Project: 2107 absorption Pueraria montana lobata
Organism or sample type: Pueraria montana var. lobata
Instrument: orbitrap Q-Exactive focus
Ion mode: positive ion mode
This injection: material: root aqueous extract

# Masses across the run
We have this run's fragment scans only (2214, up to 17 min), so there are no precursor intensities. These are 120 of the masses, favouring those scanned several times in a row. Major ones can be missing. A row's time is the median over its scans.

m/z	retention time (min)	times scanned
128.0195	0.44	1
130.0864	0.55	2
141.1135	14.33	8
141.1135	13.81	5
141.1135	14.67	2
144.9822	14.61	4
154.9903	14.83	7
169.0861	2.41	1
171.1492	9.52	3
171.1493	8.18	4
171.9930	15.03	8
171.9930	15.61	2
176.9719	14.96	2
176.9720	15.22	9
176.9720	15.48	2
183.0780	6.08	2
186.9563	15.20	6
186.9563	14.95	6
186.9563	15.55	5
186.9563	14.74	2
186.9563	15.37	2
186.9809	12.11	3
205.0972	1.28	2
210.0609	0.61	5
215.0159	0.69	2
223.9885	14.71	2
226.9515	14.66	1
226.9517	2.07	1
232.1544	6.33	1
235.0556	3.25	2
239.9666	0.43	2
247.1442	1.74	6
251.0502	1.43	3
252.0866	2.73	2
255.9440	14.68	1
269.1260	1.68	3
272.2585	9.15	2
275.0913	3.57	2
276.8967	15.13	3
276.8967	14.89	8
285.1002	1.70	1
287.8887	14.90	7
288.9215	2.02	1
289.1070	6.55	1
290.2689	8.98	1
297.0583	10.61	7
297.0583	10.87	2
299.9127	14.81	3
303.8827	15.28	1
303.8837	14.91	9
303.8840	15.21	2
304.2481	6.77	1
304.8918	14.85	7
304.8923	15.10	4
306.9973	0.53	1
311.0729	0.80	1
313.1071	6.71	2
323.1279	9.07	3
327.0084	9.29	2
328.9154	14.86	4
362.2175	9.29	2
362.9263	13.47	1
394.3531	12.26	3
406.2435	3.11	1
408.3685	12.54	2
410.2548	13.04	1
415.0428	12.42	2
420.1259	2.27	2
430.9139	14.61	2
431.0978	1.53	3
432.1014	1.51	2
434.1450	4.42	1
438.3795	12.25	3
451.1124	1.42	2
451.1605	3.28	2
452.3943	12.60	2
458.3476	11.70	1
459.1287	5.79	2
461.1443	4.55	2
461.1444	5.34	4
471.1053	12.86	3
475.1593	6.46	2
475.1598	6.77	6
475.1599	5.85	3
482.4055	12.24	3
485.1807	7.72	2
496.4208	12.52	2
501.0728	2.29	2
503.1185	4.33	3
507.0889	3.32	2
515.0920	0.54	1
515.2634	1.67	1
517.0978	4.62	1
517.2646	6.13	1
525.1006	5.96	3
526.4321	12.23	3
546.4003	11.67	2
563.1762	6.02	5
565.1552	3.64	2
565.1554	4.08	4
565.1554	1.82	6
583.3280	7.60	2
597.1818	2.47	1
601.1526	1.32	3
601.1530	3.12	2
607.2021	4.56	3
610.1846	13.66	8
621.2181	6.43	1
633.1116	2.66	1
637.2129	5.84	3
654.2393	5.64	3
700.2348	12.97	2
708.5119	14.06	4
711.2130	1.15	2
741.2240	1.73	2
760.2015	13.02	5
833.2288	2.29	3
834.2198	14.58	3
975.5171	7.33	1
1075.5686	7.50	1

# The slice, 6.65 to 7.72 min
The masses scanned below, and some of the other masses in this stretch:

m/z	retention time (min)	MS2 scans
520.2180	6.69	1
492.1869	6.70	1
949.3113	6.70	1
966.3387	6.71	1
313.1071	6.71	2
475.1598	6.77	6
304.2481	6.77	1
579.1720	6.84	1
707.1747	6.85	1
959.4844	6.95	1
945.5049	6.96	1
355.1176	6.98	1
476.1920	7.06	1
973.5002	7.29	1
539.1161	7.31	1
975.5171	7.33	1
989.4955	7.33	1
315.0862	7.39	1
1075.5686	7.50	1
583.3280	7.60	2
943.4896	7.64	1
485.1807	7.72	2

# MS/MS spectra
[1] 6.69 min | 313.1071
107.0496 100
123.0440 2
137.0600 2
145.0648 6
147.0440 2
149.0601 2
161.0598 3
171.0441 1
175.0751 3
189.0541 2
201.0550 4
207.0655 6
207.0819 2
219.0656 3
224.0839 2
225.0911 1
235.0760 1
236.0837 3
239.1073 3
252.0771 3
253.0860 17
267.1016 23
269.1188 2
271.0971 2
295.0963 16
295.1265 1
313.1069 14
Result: Ion formula C18H17O5+; adduct and structure open.

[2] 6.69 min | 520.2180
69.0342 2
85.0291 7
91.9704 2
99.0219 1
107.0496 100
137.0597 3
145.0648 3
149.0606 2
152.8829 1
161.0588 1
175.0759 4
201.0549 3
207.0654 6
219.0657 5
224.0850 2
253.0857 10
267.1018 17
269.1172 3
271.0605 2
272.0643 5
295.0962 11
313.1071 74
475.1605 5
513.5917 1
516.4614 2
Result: Tentative composition C26H34NO10+.

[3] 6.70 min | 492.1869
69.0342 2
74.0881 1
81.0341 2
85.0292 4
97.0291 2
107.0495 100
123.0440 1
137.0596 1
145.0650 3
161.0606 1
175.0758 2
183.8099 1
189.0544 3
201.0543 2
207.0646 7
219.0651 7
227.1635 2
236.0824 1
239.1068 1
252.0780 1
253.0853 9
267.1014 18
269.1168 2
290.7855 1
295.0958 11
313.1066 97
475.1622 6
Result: Ion C24H30NO10+, likely [M+NH4]+ of C24H26O10; structure open.
Candidates for C24H26O10 [M+NH4]+, with the chance of each:
- 39% COc1ccc(C2=CC(=O)OC2Cc2ccc(O)cc2)c(OC2OC(CO)C(O)C(O)C2O)c1
- 61% something else

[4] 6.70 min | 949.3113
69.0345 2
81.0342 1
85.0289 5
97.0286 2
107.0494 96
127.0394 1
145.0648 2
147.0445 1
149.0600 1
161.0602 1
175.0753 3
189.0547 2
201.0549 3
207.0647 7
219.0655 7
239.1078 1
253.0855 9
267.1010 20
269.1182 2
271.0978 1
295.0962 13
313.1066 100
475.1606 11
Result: Appears at about the same time as scan 3, and together they fit one molecule, C24H26O10, as [M+NH4]+ there and [2M+H]+ here. That would make the ion C48H53O20+.

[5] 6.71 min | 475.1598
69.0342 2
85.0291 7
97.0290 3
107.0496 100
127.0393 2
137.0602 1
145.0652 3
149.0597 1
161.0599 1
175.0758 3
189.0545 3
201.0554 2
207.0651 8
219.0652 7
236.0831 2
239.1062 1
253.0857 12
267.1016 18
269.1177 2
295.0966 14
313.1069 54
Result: Elutes with scan 3, and the two masses fit one molecule, C24H26O10, as [M+NH4]+ there and [M+H]+ here. That would make the ion C24H27O10+.

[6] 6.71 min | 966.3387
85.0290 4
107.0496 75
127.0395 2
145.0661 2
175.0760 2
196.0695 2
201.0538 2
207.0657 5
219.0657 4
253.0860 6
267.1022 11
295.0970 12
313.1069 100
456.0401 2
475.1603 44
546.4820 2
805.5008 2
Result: Comes out with scan 3, and together they fit one molecule, C24H26O10, as [M+NH4]+ there and [2M+NH4]+ here. The ion is then C48H56NO20+.

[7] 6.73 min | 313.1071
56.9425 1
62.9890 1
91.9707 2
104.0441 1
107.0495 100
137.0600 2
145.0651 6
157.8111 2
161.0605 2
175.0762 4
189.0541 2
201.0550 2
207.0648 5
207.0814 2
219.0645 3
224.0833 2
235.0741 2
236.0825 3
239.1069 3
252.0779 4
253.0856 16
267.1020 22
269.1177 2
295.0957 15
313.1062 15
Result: Ion formula C18H17O5+; adduct and structure open.

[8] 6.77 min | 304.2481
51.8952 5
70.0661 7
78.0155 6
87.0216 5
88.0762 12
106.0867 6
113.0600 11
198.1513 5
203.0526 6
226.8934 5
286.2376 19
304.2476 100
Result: Mass differences fit H2O to 286.2376. Ion C16H34NO4+, likely [M+H]+ of C16H33NO4; structure open.

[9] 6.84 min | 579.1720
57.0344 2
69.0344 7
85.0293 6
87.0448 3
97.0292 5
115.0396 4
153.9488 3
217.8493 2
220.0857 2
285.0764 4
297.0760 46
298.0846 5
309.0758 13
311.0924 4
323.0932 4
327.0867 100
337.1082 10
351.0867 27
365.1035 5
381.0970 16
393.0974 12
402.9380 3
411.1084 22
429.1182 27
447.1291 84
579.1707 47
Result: Ion C27H31O14+, likely [M+H]+ of C27H30O14; structure open.

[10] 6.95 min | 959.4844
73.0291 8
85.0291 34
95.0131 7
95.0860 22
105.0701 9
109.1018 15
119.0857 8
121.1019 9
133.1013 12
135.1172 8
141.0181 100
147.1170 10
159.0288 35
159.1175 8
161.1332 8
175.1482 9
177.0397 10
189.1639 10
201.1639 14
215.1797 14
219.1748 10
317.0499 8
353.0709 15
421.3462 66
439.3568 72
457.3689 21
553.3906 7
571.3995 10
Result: Tentatively CC1(C)CC2C3=CCC4C5(C)CCC(OC6OC(C(=O)O)C(O)C(O)C6OC6OC(C(=O)O)C(O)C(O)C6O)C(C)(CO)C5CCC4(C)C3(C)CCC2(C)C(OC2OCC(O)C(O)C2O)C1O or a related isomer (C47H74O20, [M+H]+). Class: Prenol lipids.

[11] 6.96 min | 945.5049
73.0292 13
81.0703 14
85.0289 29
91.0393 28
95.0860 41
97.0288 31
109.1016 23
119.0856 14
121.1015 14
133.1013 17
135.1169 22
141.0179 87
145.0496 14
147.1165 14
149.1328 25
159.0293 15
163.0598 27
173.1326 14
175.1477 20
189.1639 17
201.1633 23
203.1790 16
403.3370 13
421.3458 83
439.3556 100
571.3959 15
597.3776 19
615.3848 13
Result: Ion formula C47H77O19+; adduct and structure open.

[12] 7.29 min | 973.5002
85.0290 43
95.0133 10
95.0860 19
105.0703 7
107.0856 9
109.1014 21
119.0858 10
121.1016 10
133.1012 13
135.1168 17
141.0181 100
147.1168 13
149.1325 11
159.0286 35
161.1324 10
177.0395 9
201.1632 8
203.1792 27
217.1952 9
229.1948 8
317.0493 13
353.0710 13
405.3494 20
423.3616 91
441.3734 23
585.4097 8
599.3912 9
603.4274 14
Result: Ion C48H77O20+, likely [M+H]+ of C48H76O20; structure open.

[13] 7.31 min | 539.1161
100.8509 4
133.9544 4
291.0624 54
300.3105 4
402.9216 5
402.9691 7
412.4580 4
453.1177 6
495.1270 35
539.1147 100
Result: Mass differences fit CO2 to 495.1270. Tentatively 6'-Malonyl Ononin, COc1ccc(-c2coc3cc(OC4OC(COC(=O)CC(=O)O)C(O)C(O)C4O)ccc3c2=O)cc1 or a related isomer (C25H24O12, [M+Na]+). Class: Isoflavonoids.

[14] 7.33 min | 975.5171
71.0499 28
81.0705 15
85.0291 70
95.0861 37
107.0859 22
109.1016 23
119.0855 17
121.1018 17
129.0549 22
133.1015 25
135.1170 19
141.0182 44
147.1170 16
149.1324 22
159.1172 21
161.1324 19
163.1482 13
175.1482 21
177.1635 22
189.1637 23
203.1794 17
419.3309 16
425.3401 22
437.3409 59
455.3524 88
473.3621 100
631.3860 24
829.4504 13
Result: Tentatively CC1OC(OC2C(OC3C(OC4CCC5(C)C(CCC6(C)C5CC=C5C7CC(C)(CO)C(O)C(O)C7(C)CCC56C)C4(C)CO)OC(C(=O)O)C(O)C3O)OC(CO)C(O)C2O)C(O)C(O)C1O or a related isomer (C48H78O20, [M+H]+). Class: Prenol lipids.

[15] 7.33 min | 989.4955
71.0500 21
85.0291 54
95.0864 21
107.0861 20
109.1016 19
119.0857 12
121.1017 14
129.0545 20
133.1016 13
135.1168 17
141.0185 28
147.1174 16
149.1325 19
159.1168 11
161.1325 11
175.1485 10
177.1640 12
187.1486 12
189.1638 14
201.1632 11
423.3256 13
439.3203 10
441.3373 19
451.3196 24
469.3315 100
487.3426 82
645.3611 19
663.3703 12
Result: Ion C48H77O21+, likely [M+H]+ of C48H76O21; structure open.

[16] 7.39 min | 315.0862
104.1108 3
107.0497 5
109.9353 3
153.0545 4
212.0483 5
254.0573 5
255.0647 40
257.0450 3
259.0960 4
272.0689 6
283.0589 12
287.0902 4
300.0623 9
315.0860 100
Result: Ion C17H15O6+, likely [M+H]+ of C17H14O6; structure open.

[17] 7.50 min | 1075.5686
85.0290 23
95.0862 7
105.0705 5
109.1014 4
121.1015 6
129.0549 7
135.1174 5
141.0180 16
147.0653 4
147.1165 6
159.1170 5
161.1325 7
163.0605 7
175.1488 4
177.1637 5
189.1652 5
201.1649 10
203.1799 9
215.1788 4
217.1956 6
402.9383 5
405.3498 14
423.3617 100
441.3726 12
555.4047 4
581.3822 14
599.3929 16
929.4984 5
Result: [M+H]+ of C53H86O22; probably CC1OC(OC2CC(C)(C)CC3C4=CCC5C6(C)CCC(OC7OC(C(=O)O)C(O)C(O)C7OC7OC(CO)C(O)C(O)C7OC7OCC(O)C(O)C7O)C(C)(CO)C6CCC5(C)C4(C)CCC23C)C(O)C(O)C1O or a near isomer.

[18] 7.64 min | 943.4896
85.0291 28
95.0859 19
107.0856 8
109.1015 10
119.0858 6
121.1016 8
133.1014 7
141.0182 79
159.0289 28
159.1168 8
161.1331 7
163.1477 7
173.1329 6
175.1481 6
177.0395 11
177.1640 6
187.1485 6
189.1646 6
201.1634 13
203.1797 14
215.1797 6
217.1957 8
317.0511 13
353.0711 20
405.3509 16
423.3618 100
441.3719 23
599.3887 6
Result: Ion C47H75O19+, likely [M+H]+ of C47H74O19; structure open.

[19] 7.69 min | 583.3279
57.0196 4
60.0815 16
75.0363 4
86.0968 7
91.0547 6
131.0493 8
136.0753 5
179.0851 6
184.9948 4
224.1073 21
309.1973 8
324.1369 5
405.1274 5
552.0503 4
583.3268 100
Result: Formula: undetermined. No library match.

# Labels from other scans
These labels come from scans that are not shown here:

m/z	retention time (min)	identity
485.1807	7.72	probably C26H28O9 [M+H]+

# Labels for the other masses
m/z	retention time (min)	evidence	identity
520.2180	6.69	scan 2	tentatively C26H34NO10+
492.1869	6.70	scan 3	probably C24H26O10 [M+NH4]+
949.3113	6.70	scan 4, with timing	probably [2M+H]+ of the molecule that gives 492.1869 (C24H26O10)
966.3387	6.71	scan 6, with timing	probably [2M+NH4]+ of the molecule that gives 492.1869 (C24H26O10)
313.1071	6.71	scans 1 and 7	C18H17O5+
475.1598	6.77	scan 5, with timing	probably [M+H]+ of the molecule that gives 492.1869 (C24H26O10)
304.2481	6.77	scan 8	probably C16H33NO4 [M+H]+
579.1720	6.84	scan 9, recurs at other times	probably C27H30O14 [M+H]+ (perhaps background, or a peak's tail)
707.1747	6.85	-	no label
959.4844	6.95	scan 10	tentatively CC1(C)CC2C3=CCC4C5(C)CCC(OC6OC(C(=O)O)C(O)C(O)C6OC6OC(C(=O)O)C(O)C(O)C6O)C(C)(CO)C5CCC4(C)C3(C)CCC2(C)C(OC2OCC(O)C(O)C2O)C1O or an isomer, C47H74O20 [M+H]+
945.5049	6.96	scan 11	C47H77O19+
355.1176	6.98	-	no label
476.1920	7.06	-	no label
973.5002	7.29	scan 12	probably C48H76O20 [M+H]+
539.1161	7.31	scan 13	tentatively 6'-Malonyl Ononin or an isomer, C25H24O12 [M+Na]+
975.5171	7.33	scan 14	tentatively CC1OC(OC2C(OC3C(OC4CCC5(C)C(CCC6(C)C5CC=C5C7CC(C)(CO)C(O)C(O)C7(C)CCC56C)C4(C)CO)OC(C(=O)O)C(O)C3O)OC(CO)C(O)C2O)C(O)C(O)C1O or an isomer, C48H78O20 [M+H]+
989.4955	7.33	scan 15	probably C48H76O21 [M+H]+
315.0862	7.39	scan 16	probably C17H14O6 [M+H]+
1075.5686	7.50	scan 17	likely CC1OC(OC2CC(C)(C)CC3C4=CCC5C6(C)CCC(OC7OC(C(=O)O)C(O)C(O)C7OC7OC(CO)C(O)C(O)C7OC7OCC(O)C(O)C7O)C(C)(CO)C6CCC5(C)C4(C)CCC23C)C(O)C(O)C1O or an isomer, C53H86O22 [M+H]+
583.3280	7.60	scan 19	no label
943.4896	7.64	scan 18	probably C47H74O19 [M+H]+

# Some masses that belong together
- At 6.70 min, 4 masses probably come from one molecule, C24H26O10: 492.1869 [M+NH4]+, 475.1598 [M+H]+, 949.3113 [2M+H]+ and 966.3387 [2M+NH4]+.